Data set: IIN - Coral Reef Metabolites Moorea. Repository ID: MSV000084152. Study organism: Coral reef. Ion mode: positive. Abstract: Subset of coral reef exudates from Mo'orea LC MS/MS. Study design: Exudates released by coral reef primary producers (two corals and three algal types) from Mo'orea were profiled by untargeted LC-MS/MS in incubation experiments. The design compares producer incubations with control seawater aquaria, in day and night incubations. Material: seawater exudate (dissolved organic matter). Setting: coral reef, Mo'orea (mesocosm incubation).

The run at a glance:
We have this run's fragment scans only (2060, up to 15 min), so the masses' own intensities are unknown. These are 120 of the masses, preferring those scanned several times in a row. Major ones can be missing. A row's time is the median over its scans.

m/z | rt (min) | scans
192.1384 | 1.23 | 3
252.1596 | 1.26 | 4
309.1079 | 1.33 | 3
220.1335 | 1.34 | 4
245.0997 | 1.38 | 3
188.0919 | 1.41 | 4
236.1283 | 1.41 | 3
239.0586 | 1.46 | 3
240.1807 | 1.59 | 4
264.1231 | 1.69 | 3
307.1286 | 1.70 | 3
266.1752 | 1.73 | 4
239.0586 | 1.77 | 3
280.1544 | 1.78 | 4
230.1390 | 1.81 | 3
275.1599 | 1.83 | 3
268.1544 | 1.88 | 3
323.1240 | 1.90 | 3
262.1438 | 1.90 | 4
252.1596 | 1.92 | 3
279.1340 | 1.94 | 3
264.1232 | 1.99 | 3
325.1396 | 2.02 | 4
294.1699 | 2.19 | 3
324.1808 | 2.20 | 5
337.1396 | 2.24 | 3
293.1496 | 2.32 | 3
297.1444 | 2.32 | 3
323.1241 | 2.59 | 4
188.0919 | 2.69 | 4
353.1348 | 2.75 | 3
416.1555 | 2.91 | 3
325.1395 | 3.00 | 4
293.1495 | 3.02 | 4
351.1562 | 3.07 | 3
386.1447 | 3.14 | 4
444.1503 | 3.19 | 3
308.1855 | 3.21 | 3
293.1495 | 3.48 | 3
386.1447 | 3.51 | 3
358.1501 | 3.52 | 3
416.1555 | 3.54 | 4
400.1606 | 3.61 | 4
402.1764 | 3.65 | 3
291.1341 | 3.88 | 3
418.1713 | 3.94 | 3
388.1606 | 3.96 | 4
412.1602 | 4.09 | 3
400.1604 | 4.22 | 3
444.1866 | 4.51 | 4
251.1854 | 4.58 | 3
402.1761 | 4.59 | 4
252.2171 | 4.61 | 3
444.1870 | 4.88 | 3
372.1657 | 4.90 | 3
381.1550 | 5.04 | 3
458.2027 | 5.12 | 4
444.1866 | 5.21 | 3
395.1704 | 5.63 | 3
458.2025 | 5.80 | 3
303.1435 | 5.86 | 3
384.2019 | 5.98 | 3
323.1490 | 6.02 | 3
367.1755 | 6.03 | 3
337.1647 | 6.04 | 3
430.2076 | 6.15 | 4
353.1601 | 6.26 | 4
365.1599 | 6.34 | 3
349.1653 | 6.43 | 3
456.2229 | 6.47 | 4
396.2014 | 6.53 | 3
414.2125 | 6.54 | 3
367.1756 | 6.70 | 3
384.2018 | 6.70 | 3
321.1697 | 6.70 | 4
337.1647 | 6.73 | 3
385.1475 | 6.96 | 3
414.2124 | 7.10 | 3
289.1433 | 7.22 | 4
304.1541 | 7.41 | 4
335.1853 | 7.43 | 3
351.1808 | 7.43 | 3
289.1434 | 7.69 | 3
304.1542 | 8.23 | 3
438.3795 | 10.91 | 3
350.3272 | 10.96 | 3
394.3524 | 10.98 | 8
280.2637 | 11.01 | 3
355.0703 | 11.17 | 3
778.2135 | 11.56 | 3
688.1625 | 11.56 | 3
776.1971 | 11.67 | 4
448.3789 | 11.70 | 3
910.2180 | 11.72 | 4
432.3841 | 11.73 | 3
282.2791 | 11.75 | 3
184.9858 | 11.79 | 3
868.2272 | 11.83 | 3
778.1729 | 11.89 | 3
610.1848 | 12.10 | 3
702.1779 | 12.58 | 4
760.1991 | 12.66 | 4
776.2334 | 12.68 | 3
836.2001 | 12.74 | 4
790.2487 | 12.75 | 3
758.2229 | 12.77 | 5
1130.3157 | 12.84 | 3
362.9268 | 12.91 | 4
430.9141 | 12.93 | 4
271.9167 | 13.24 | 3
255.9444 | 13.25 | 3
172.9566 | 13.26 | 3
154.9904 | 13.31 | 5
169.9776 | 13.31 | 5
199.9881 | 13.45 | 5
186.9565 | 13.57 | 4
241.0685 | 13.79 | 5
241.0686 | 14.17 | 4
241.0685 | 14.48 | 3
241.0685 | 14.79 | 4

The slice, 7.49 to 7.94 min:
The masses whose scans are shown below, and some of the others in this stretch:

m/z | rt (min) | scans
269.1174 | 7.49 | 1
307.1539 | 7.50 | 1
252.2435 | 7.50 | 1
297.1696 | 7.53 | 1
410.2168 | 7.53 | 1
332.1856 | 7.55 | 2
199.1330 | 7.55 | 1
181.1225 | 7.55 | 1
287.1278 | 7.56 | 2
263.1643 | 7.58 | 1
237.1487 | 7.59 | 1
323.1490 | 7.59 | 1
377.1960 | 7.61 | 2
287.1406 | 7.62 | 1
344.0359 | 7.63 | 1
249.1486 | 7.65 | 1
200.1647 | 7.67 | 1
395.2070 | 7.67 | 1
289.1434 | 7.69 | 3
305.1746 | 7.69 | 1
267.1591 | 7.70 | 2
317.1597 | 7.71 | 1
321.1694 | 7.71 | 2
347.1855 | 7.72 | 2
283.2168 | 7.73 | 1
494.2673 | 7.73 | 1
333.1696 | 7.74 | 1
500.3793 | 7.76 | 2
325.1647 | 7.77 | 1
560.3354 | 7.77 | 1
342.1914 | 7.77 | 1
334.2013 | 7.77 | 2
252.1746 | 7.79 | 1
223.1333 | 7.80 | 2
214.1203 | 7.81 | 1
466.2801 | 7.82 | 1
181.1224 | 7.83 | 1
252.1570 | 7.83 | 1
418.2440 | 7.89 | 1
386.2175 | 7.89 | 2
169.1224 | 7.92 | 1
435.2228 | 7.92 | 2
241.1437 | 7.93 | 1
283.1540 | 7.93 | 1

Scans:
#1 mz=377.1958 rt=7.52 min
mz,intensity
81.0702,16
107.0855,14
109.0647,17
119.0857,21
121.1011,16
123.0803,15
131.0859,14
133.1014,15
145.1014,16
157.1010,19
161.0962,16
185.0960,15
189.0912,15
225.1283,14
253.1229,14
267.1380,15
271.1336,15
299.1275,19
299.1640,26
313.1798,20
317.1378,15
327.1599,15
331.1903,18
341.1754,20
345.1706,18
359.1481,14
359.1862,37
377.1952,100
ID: C21H29O6+; most likely C21H28O6 as [M+H]+. No structure assigned. (p = 0.86).
Fragment ions: m/z 81.0702 C6H9+ | m/z 107.0855 C8H11+ | m/z 109.0647 C7H9O+ | m/z 119.0857 C9H11+ | m/z 121.1011 C9H13+ | m/z 123.0803 C8H11O+ | m/z 131.0859 C10H11+ | m/z 133.1014 C10H13+ | m/z 145.1014 C11H13+ | m/z 157.1010 C12H13+ | m/z 161.0962 C11H13O+ | m/z 185.0960 C13H13O+ | m/z 189.0912 C12H13O2+ | m/z 225.1283 C16H17O+ | m/z 267.1380 C18H19O2+ | m/z 271.1336 C17H19O3+ | m/z 299.1275 C18H19O4+ | m/z 299.1640 C19H23O3+ (C2H6O3 lost) | m/z 313.1798 C20H25O3+ (CH2O2 + H2O lost) | m/z 317.1378 C18H21O5+ (C3H8O lost) | m/z 327.1599 C20H23O4+ | m/z 331.1903 C20H27O4+ (CH2O2 lost) | m/z 341.1754 C21H25O4+ (2 H2O lost) | m/z 345.1706 C20H25O5+ (CH4O lost) | m/z 359.1862 C21H27O5+ (H2O lost) | m/z 377.1952 precursor

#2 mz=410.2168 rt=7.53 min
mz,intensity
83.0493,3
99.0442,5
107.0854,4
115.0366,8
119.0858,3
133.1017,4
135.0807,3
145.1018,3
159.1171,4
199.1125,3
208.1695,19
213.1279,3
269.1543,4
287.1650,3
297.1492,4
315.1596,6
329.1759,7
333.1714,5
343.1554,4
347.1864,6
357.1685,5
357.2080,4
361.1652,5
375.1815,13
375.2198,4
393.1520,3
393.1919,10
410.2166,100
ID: Composition C21H32NO7+; not identified further. (p = 1.00).
Fragment ions: m/z 83.0493 C5H7O+ | m/z 99.0442 C5H7O2+ | m/z 107.0854 C8H11+ | m/z 119.0858 C9H11+ | m/z 133.1017 C10H13+ | m/z 135.0807 C9H11O+ | m/z 145.1018 C11H13+ | m/z 159.1171 C12H15+ | m/z 199.1125 C14H15O+ | m/z 208.1695 C13H22NO+ | m/z 213.1279 C15H17O+ | m/z 269.1543 C18H21O2+ | m/z 287.1650 C18H23O3+ | m/z 297.1492 C19H21O3+ | m/z 315.1596 C19H23O4+ | m/z 329.1759 C20H25O4+ | m/z 343.1554 C20H23O5+ | m/z 347.1864 C20H27O5+ (CH5NO2 lost) | m/z 361.1652 C20H25O6+ | m/z 375.1815 C21H27O6+ (H2O + NH3 lost) | m/z 393.1919 C21H29O7+ (NH3 lost) | m/z 410.2166 precursor

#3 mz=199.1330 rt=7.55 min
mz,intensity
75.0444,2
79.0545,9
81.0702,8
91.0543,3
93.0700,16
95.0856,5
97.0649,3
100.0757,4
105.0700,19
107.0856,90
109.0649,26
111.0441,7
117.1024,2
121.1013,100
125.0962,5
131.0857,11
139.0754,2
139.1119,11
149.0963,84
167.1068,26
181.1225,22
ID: C11H19O3+; most likely C11H18O3 as [M+H]+. No structure assigned. (p = 0.86).
Fragment ions: m/z 79.0545 C6H7+ | m/z 81.0702 C6H9+ | m/z 93.0700 C7H9+ | m/z 95.0856 C7H11+ | m/z 105.0700 C8H9+ | m/z 107.0856 C8H11+ (C3H8O3 lost) | m/z 109.0649 C7H9O+ (C4H10O2 lost) | m/z 111.0441 C6H7O2+ (C5H12O lost) | m/z 121.1013 C9H13+ (C2H6O3 lost) | m/z 125.0962 C8H13O+ (C3H6O2 lost) | m/z 131.0857 C10H11+ | m/z 139.1119 C9H15O+ (C2H4O2 lost) | m/z 149.0963 C10H13O+ | m/z 167.1068 C10H15O2+ (CH4O lost) | m/z 181.1225 C11H17O2+ (H2O lost)

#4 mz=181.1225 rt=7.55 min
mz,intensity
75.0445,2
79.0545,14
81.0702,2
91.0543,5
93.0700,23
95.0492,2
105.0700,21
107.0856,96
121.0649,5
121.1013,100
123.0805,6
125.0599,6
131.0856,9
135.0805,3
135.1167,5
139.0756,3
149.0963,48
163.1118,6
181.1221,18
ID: Comes out with scan 3, and together they fit one molecule, C11H18O3, as [M+H]+ there and [M+H-H2O]+ here. That would make the ion C11H17O2+.
Fragment ions: m/z 79.0545 C6H7+ | m/z 91.0543 C7H7+ (C4H10O2 lost) | m/z 93.0700 C7H9+ (C4H8O2 lost) | m/z 105.0700 C8H9+ (C3H8O2 lost) | m/z 107.0856 C8H11+ (C3H6O2 lost) | m/z 121.0649 C8H9O+ (C3H8O lost) | m/z 121.1013 C9H13+ (C2H4O2 lost) | m/z 123.0805 C8H11O+ (C3H6O lost) | m/z 125.0599 C7H9O2+ (C4H8 lost) | m/z 131.0856 C10H11+ | m/z 135.1167 C10H15+ (CH2O2 lost) | m/z 149.0963 C10H13O+ (CH4O lost) | m/z 163.1118 C11H15O+ (H2O lost) | m/z 181.1221 precursor

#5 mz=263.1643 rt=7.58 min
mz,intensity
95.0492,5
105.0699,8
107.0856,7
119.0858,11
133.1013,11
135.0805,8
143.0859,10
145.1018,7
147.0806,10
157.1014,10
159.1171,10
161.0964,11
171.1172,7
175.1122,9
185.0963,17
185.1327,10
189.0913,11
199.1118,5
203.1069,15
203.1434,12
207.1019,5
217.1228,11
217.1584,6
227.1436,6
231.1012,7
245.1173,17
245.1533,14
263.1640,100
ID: Composition C16H23O3+; not identified further. (p = 1.00).
Fragment ions: m/z 95.0492 C6H7O+ | m/z 105.0699 C8H9+ | m/z 107.0856 C8H11+ | m/z 119.0858 C9H11+ | m/z 133.1013 C10H13+ | m/z 135.0805 C9H11O+ | m/z 143.0859 C11H11+ | m/z 145.1018 C11H13+ | m/z 147.0806 C10H11O+ | m/z 157.1014 C12H13+ | m/z 159.1171 C12H15+ | m/z 161.0964 C11H13O+ | m/z 171.1172 C13H15+ (C3H8O3 lost) | m/z 175.1122 C12H15O+ (C4H8O2 lost) | m/z 185.0963 C13H13O+ | m/z 185.1327 C14H17+ (C2H6O3 lost) | m/z 189.0913 C12H13O2+ (C4H10O lost) | m/z 199.1118 C14H15O+ | m/z 203.1069 C13H15O2+ (C3H8O lost) | m/z 203.1434 C14H19O+ (C2H4O2 lost) | m/z 207.1019 C12H15O3+ (C4H8 lost) | m/z 217.1228 C14H17O2+ (C2H6O lost) | m/z 217.1584 C15H21O+ (CH2O2 lost) | m/z 227.1436 C16H19O+ (2 H2O lost) | m/z 245.1533 C16H21O2+ (H2O lost) | m/z 263.1640 precursor

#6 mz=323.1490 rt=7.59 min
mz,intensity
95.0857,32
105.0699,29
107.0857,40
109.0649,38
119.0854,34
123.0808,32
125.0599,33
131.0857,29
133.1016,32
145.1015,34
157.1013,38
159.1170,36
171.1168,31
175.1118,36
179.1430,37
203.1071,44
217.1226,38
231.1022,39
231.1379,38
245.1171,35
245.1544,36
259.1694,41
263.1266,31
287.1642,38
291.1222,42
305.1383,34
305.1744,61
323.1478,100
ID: Ion formula probably C17H23O6+. (p = 0.63).
Fragment ions: m/z 95.0857 C7H11+ | m/z 105.0699 C8H9+ | m/z 107.0857 C8H11+ | m/z 109.0649 C7H9O+ | m/z 119.0854 C9H11+ | m/z 123.0808 C8H11O+ | m/z 125.0599 C7H9O2+ | m/z 131.0857 C10H11+ | m/z 133.1016 C10H13+ | m/z 145.1015 C11H13+ | m/z 157.1013 C12H13+ | m/z 159.1170 C12H15+ | m/z 171.1168 C13H15+ | m/z 175.1118 C12H15O+ | m/z 179.1430 C12H19O+ | m/z 203.1071 C13H15O2+ | m/z 217.1226 C14H17O2+ | m/z 231.1022 C14H15O3+ (C3H8O3 lost) | m/z 231.1379 C15H19O2+ (C2H4O4 lost) | m/z 245.1171 C15H17O3+ (C2H6O3 lost) | m/z 245.1544 C16H21O2+ (CH2O4 lost) | m/z 291.1222 C16H19O5+ (CH4O lost) | m/z 305.1383 C17H21O5+ (H2O lost) | m/z 323.1478 precursor

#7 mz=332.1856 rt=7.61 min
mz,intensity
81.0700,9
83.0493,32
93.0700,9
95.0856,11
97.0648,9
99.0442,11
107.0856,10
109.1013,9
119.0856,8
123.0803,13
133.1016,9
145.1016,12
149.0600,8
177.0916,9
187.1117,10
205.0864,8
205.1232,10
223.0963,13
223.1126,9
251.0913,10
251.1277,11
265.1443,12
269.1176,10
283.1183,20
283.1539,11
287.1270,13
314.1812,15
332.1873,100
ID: Ion formula probably C19H26NO4+. (p = 0.59).
Fragment ions: m/z 81.0700 C6H9+ | m/z 83.0493 C5H7O+ | m/z 93.0700 C7H9+ | m/z 95.0856 C7H11+ | m/z 97.0648 C6H9O+ | m/z 99.0442 C5H7O2+ | m/z 107.0856 C8H11+ | m/z 109.1013 C8H13+ | m/z 119.0856 C9H11+ | m/z 123.0803 C8H11O+ | m/z 133.1016 C10H13+ | m/z 145.1016 C11H13+ | m/z 149.0600 C9H9O2+ | m/z 177.0916 C11H13O2+ | m/z 187.1117 C13H15O+ | m/z 205.0864 C12H13O3+ | m/z 205.1232 C13H17O2+ | m/z 223.0963 C12H15O4+ | m/z 223.1126 C16H15O+ | m/z 251.1277 C14H19O4+ (C5H7N lost) | m/z 265.1443 C15H21O4+ (C4H5N lost) | m/z 269.1176 C17H17O3+ | m/z 332.1873 precursor

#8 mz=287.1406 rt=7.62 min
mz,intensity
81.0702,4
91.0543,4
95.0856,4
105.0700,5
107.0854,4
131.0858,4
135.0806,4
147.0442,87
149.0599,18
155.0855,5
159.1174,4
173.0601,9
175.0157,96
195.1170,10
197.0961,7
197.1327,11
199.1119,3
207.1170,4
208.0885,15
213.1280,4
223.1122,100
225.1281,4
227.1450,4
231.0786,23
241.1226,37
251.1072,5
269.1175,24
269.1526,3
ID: Ion formula probably C14H24O4P+.

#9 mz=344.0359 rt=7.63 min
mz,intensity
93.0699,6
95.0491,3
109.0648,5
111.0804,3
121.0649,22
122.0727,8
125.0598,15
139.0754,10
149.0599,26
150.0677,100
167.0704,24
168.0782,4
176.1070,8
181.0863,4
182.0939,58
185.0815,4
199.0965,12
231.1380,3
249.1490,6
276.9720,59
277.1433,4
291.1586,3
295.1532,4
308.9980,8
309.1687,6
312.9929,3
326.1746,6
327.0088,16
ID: Formula candidates: C14H15ClNO5S+, score 0.38. Mass differences fit NH3 to 327.0088. Fragments with one fitting formula: 125.0598 C7H9O2+, 121.0649 C8H9O+, 109.0648 C7H9O+, 93.0699 C7H9+.

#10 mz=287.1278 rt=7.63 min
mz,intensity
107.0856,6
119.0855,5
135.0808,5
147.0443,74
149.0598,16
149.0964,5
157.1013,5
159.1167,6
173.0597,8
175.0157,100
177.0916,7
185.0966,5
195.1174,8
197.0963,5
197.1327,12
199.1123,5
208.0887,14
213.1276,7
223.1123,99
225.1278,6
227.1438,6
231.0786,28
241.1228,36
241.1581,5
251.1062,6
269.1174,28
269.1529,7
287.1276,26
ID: Composition C17H19O4+; not identified further. (p = 1.00).
Fragment ions: m/z 107.0856 C8H11+ | m/z 119.0855 C9H11+ | m/z 135.0808 C9H11O+ | m/z 147.0443 C9H7O2+ | m/z 149.0598 C9H9O2+ | m/z 149.0964 C10H13O+ | m/z 157.1013 C12H13+ | m/z 159.1167 C12H15+ | m/z 173.0597 C11H9O2+ | m/z 177.0916 C11H13O2+ | m/z 185.0966 C13H13O+ | m/z 195.1174 C15H15+ (C2H4O4 lost) | m/z 197.0963 C14H13O+ (C3H6O3 lost) | m/z 197.1327 C15H17+ (C2H2O4 lost) | m/z 199.1123 C14H15O+ (C3H4O3 lost) | m/z 208.0887 C15H12O+• | m/z 213.1276 C15H17O+ (C2H2O3 lost) | m/z 223.1123 C16H15O+ (CH2O2 + H2O lost) | m/z 225.1278 C16H17O+ (CH2O3 lost) | m/z 241.1228 C16H17O2+ (CH2O2 lost) | m/z 251.1062 C17H15O2+ (2 H2O lost) | m/z 269.1174 C17H17O3+ (H2O lost) | m/z 287.1276 precursor

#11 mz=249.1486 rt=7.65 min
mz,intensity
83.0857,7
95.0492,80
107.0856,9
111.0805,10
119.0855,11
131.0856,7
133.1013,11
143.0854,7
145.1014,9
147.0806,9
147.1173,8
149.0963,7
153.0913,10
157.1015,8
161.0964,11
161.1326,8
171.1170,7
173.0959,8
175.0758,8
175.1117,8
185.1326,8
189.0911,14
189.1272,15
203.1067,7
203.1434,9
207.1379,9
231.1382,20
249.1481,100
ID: Composition C15H21O3+; not identified further. (p = 1.00).
Fragment ions: m/z 83.0857 C6H11+ | m/z 95.0492 C6H7O+ | m/z 107.0856 C8H11+ | m/z 111.0805 C7H11O+ | m/z 119.0855 C9H11+ | m/z 131.0856 C10H11+ | m/z 133.1013 C10H13+ | m/z 143.0854 C11H11+ | m/z 145.1014 C11H13+ | m/z 147.0806 C10H11O+ | m/z 147.1173 C11H15+ | m/z 149.0963 C10H13O+ | m/z 153.0913 C9H13O2+ (C6H8O lost) | m/z 157.1015 C12H13+ (C3H8O3 lost) | m/z 161.0964 C11H13O+ (C4H8O2 lost) | m/z 161.1326 C12H17+ (C3H4O3 lost) | m/z 171.1170 C13H15+ (C2H6O3 lost) | m/z 173.0959 C12H13O+ (C3H8O2 lost) | m/z 175.0758 C11H11O2+ (C4H10O lost) | m/z 175.1117 C12H15O+ (C3H6O2 lost) | m/z 185.1326 C14H17+ (CH2O2 + H2O lost) | m/z 189.0911 C12H13O2+ (C3H8O lost) | m/z 189.1272 C13H17O+ (C2H4O2 lost) | m/z 203.1067 C13H15O2+ (C2H6O lost) | m/z 203.1434 C14H19O+ (CH2O2 lost) | m/z 207.1379 C13H19O2+ (C2H2O lost) | m/z 231.1382 C15H19O2+ (H2O lost) | m/z 249.1481 precursor

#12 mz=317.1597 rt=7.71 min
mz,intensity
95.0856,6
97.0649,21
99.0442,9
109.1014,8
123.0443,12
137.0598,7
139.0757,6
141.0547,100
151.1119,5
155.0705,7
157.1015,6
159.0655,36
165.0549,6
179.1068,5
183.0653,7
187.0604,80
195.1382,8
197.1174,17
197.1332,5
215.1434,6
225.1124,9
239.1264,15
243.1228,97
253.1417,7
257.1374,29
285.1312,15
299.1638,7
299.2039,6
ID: C15H25O7+; most likely C15H24O7 as [M+H]+. No structure assigned. (p = 0.90).
Fragment ions: m/z 95.0856 C7H11+ | m/z 97.0649 C6H9O+ | m/z 99.0442 C5H7O2+ | m/z 109.1014 C8H13+ | m/z 123.0443 C7H7O2+ | m/z 137.0598 C8H9O2+ | m/z 139.0757 C8H11O2+ | m/z 141.0547 C7H9O3+ | m/z 151.1119 C10H15O+ | m/z 155.0705 C8H11O3+ | m/z 157.1015 C12H13+ | m/z 159.0655 C7H11O4+ | m/z 165.0549 C9H9O3+ | m/z 179.1068 C11H15O2+ | m/z 183.0653 C9H11O4+ | m/z 187.0604 C8H11O5+ | m/z 195.1382 C12H19O2+ | m/z 197.1174 C11H17O3+ | m/z 225.1124 C12H17O4+ (C3H8O3 lost) | m/z 243.1228 C12H19O5+ (C3H6O2 lost)

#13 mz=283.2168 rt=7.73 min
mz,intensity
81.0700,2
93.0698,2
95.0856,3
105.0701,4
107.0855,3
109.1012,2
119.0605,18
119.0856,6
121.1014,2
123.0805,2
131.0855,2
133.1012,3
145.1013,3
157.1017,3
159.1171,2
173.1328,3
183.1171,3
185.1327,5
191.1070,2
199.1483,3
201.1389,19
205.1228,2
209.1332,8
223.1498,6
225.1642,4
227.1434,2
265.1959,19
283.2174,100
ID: C19H27N2+; most likely C19H26N2 as [M+H]+. No structure assigned. A better scan would help confirm this. (p = 0.81).
Fragment ions: m/z 81.0700 C6H9+ | m/z 93.0698 C7H9+ | m/z 95.0856 C7H11+ | m/z 105.0701 C8H9+ | m/z 107.0855 C8H11+ | m/z 109.1012 C8H13+ | m/z 119.0605 C7H7N2+ | m/z 119.0856 C9H11+ | m/z 121.1014 C9H13+ | m/z 131.0855 C10H11+ | m/z 133.1012 C10H13+ | m/z 145.1013 C11H13+ | m/z 157.1017 C12H13+ | m/z 159.1171 C12H15+ | m/z 173.1328 C13H17+ | m/z 183.1171 C14H15+ | m/z 185.1327 C14H17+ (C5H10N2 lost) | m/z 199.1483 C15H19+ (C4H8N2 lost) | m/z 201.1389 C13H17N2+ (C6H10 lost) | m/z 209.1332 C16H17+ (C3H10N2 lost) | m/z 225.1642 C17H21+ (C2H6N2 lost) | m/z 283.2174 precursor

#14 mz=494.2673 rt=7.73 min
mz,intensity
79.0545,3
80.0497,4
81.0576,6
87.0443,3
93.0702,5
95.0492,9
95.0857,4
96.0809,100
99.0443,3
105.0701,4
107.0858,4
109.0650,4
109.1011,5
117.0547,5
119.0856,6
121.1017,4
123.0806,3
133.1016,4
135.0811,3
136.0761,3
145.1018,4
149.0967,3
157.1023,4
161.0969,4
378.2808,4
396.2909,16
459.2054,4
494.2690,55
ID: Mass differences fit H3PO4 to 396.2909. Fragments with one fitting formula: 119.0856 C9H11+, 109.1011 C8H13+, 96.0809 C6H10N+, 95.0492 C6H7O+.

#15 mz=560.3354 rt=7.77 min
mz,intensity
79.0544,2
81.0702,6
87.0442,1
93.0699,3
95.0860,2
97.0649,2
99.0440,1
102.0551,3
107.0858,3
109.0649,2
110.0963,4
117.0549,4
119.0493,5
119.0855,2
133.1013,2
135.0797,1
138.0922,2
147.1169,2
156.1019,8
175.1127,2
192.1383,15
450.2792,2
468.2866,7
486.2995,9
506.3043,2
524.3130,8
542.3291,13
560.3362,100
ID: Mass differences fit 2 H2O to 524.3130, 3 H2O to 506.3043. Fragments with one fitting formula: 156.1019 C8H14NO2+, 147.1169 C11H15+, 133.1013 C10H13+, 119.0855 C9H11+, 117.0549 C5H9O3+, 110.0963 C7H12N+, 109.0649 C7H9O+, 107.0858 C8H11+, 102.0551 C4H8NO2+, 99.0440 C5H7O2+, 97.0649 C6H9O+, 95.0860 C7H11+, 93.0699 C7H9+, 87.0442 C4H7O2+, 81.0702 C6H9+, 79.0544 C6H7+.

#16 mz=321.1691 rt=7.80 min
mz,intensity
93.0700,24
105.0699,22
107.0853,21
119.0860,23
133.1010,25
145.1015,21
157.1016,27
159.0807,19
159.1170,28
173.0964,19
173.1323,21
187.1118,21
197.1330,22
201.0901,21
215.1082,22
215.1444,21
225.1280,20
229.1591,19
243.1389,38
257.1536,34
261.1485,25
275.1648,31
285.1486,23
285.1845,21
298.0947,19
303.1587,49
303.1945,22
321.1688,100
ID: C18H25O5+; most likely C18H24O5 as [M+H]+. No structure assigned. (p = 0.88).
Fragment ions: m/z 93.0700 C7H9+ | m/z 105.0699 C8H9+ | m/z 107.0853 C8H11+ | m/z 119.0860 C9H11+ | m/z 133.1010 C10H13+ | m/z 145.1015 C11H13+ | m/z 157.1016 C12H13+ | m/z 159.0807 C11H11O+ | m/z 159.1170 C12H15+ | m/z 173.0964 C12H13O+ | m/z 173.1323 C13H17+ | m/z 187.1118 C13H15O+ | m/z 197.1330 C15H17+ | m/z 225.1280 C16H17O+ | m/z 229.1591 C16H21O+ (C2H4O4 lost) | m/z 243.1389 C16H19O2+ (C2H6O3 lost) | m/z 257.1536 C17H21O2+ (CH2O2 + H2O lost) | m/z 261.1485 C16H21O3+ (C2H4O2 lost) | m/z 275.1648 C17H23O3+ (CH2O2 lost) | m/z 285.1486 C18H21O3+ (2 H2O lost) | m/z 303.1587 C18H23O4+ (H2O lost) | m/z 321.1688 precursor

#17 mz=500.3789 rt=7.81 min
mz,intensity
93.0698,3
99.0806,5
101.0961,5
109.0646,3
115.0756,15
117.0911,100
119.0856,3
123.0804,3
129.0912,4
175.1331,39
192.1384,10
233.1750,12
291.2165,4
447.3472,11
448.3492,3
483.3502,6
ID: Likely PPG (8), CC(O)COC(C)COC(C)COC(C)COC(C)COC(C)COC(C)COC(C)CO (C24H50O9, [M+NH4]+). (p = 0.75).
Fragment ions: m/z 99.0806 C6H11O+ | m/z 101.0961 C6H13O+ | m/z 115.0756 C6H11O2+ | m/z 117.0911 C6H13O2+ | m/z 129.0912 C7H13O2+ | m/z 175.1331 C9H19O3+ | m/z 192.1384 C12H18NO+ | m/z 233.1750 C12H25O4+
Ranked candidates for C24H50O9 [M+NH4]+: PPG (8), CC(O)COC(C)COC(C)COC(C)COC(C)COC(C)COC(C)COC(C)CO (75%) | OCCCOCCCOCCCOCCCOCCCOCCCOCCCOCCCO (5%) | CC(O)COC(C)COC(C)COC(C)COCC(C)OCC(C)OCC(C)OCC(C)O (4%) | other (16%)

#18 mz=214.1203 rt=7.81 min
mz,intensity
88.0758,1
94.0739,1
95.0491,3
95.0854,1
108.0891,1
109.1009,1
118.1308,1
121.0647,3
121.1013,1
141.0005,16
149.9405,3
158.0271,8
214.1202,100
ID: Fragments with one fitting formula: 121.1013 C9H13+, 121.0647 C8H9O+, 109.1009 C8H13+, 95.0854 C7H11+, 95.0491 C6H7O+.

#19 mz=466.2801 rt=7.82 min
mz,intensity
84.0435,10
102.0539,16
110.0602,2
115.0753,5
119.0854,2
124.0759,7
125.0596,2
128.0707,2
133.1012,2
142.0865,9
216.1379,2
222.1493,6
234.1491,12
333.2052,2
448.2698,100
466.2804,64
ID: C25H40NO7+; most likely C25H39NO7 as [M+H]+. No structure assigned. (p = 0.70).
Fragment ions: m/z 84.0435 C4H6NO+ | m/z 115.0753 C6H11O2+ | m/z 124.0759 C7H10NO+ | m/z 142.0865 C7H12NO2+ | m/z 222.1493 C13H20NO2+ | m/z 234.1491 C14H20NO2+ | m/z 448.2698 C25H38NO6+ (H2O lost) | m/z 466.2804 precursor

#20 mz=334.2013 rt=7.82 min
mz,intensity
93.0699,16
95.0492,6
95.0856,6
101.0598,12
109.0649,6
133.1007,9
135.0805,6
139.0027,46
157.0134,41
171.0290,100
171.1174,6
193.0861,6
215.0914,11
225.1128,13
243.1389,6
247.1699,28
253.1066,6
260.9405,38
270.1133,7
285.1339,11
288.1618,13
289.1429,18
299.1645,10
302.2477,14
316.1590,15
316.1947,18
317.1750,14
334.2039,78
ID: Mass differences fit NH3 to 317.1750, H2O + NH3 to 299.1645, C2H7N to 289.1429. Fragments with one fitting formula: 171.1174 C13H15+, 135.0805 C9H11O+, 109.0649 C7H9O+, 101.0598 C5H9O2+, 95.0856 C7H11+, 95.0492 C6H7O+, 93.0699 C7H9+.

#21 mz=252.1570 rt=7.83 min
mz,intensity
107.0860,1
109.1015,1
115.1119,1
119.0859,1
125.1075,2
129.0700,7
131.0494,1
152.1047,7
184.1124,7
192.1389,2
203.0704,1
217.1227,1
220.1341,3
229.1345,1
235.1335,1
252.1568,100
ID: Ion formula probably C12H23NNaO3+. (p = 0.60).
Fragment ions: m/z 107.0860 C8H11+ | m/z 109.1015 C8H13+ | m/z 115.1119 C7H15O+ | m/z 119.0859 C9H11+ | m/z 129.0700 C10H9+ | m/z 152.1047 C7H15NNaO+ | m/z 192.1389 C12H18NO+ | m/z 252.1568 precursor

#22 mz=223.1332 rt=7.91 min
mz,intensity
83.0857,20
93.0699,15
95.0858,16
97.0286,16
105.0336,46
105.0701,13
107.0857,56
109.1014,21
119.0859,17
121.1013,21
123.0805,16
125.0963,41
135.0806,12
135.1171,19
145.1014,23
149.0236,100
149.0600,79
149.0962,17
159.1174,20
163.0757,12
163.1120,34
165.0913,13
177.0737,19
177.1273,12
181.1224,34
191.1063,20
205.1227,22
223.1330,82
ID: C13H19O3+; most likely C13H18O3 as [M+H]+. No structure assigned. (p = 0.77).
Fragment ions: m/z 83.0857 C6H11+ | m/z 93.0699 C7H9+ | m/z 95.0858 C7H11+ | m/z 97.0286 C5H5O2+ | m/z 105.0336 C7H5O+ | m/z 105.0701 C8H9+ | m/z 107.0857 C8H11+ | m/z 109.1014 C8H13+ | m/z 119.0859 C9H11+ | m/z 121.1013 C9H13+ | m/z 123.0805 C8H11O+ | m/z 125.0963 C8H13O+ (C5H6O2 lost) | m/z 135.0806 C9H11O+ (C4H8O2 lost) | m/z 135.1171 C10H15+ (C3H4O3 lost) | m/z 145.1014 C11H13+ (C2H6O3 lost) | m/z 149.0600 C9H9O2+ (C4H10O lost) | m/z 149.0962 C10H13O+ (C3H6O2 lost) | m/z 159.1174 C12H15+ (CH2O2 + H2O lost) | m/z 163.0757 C10H11O2+ (C3H8O lost) | m/z 163.1120 C11H15O+ (C2H4O2 lost) | m/z 165.0913 C10H13O2+ (C3H6O lost) | m/z 177.1273 C12H17O+ (CH2O2 lost) | m/z 181.1224 C11H17O2+ (C2H2O lost) | m/z 191.1063 C12H15O2+ (CH4O lost) | m/z 205.1227 C13H17O2+ (H2O lost) | m/z 223.1330 precursor

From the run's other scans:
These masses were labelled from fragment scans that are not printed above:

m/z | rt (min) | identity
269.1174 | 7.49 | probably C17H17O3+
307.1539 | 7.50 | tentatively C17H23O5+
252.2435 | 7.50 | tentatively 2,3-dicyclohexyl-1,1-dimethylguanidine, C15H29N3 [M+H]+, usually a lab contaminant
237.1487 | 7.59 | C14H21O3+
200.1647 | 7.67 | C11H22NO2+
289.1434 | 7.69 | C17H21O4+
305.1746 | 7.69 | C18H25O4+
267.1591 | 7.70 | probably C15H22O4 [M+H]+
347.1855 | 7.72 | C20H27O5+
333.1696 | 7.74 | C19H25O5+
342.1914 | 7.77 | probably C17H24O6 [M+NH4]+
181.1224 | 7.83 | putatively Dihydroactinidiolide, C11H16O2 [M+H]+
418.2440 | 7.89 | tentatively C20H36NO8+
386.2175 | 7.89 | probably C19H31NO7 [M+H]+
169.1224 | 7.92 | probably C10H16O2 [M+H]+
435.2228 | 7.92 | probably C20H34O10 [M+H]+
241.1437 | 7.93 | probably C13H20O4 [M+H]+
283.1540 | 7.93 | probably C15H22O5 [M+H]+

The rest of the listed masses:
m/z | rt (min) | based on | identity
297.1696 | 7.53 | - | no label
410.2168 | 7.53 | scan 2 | C21H32NO7+
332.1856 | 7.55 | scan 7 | tentatively C19H26NO4+
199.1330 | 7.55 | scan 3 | probably C11H18O3 [M+H]+
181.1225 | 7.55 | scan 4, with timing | probably [M+H-H2O]+ of the molecule that gives 199.1330 (C11H18O3)
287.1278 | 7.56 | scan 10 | C17H19O4+
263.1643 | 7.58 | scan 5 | C16H23O3+
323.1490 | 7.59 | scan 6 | tentatively C17H23O6+
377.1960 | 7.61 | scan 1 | probably C21H28O6 [M+H]+
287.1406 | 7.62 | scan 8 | tentatively C14H24O4P+
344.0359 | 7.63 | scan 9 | no label
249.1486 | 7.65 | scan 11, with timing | probably [M+H-H2O]+ of the molecule that gives 267.1591 (C15H22O4)
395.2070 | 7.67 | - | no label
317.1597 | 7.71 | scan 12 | probably C15H24O7 [M+H]+
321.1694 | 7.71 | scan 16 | probably C18H24O5 [M+H]+
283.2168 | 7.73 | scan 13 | probably C19H26N2 [M+H]+
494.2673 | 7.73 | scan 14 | no label
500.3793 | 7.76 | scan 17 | likely PPG (8), C24H50O9 [M+NH4]+, usually a lab contaminant
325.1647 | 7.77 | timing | probably [M+H]+ of the molecule that gives 342.1914 (C17H24O6)
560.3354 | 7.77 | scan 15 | no label
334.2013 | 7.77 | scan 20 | no label
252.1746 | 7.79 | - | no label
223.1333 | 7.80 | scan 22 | probably C13H18O3 [M+H]+
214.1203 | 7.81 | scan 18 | no label
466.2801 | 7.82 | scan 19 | probably C25H39NO7 [M+H]+
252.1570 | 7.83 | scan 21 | tentatively C12H23NNaO3+

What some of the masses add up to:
- At 7.55 min, 2 masses probably come from one molecule, C11H18O3: 199.1330 [M+H]+ and 181.1225 [M+H-H2O]+.
- At 7.70 min, 2 masses probably come from one molecule, C15H22O4: 267.1591 [M+H]+ and 249.1486 [M+H-H2O]+.
- At 7.77 min, 2 masses probably come from one molecule, C17H24O6: 342.1914 [M+NH4]+ and 325.1647 [M+H]+.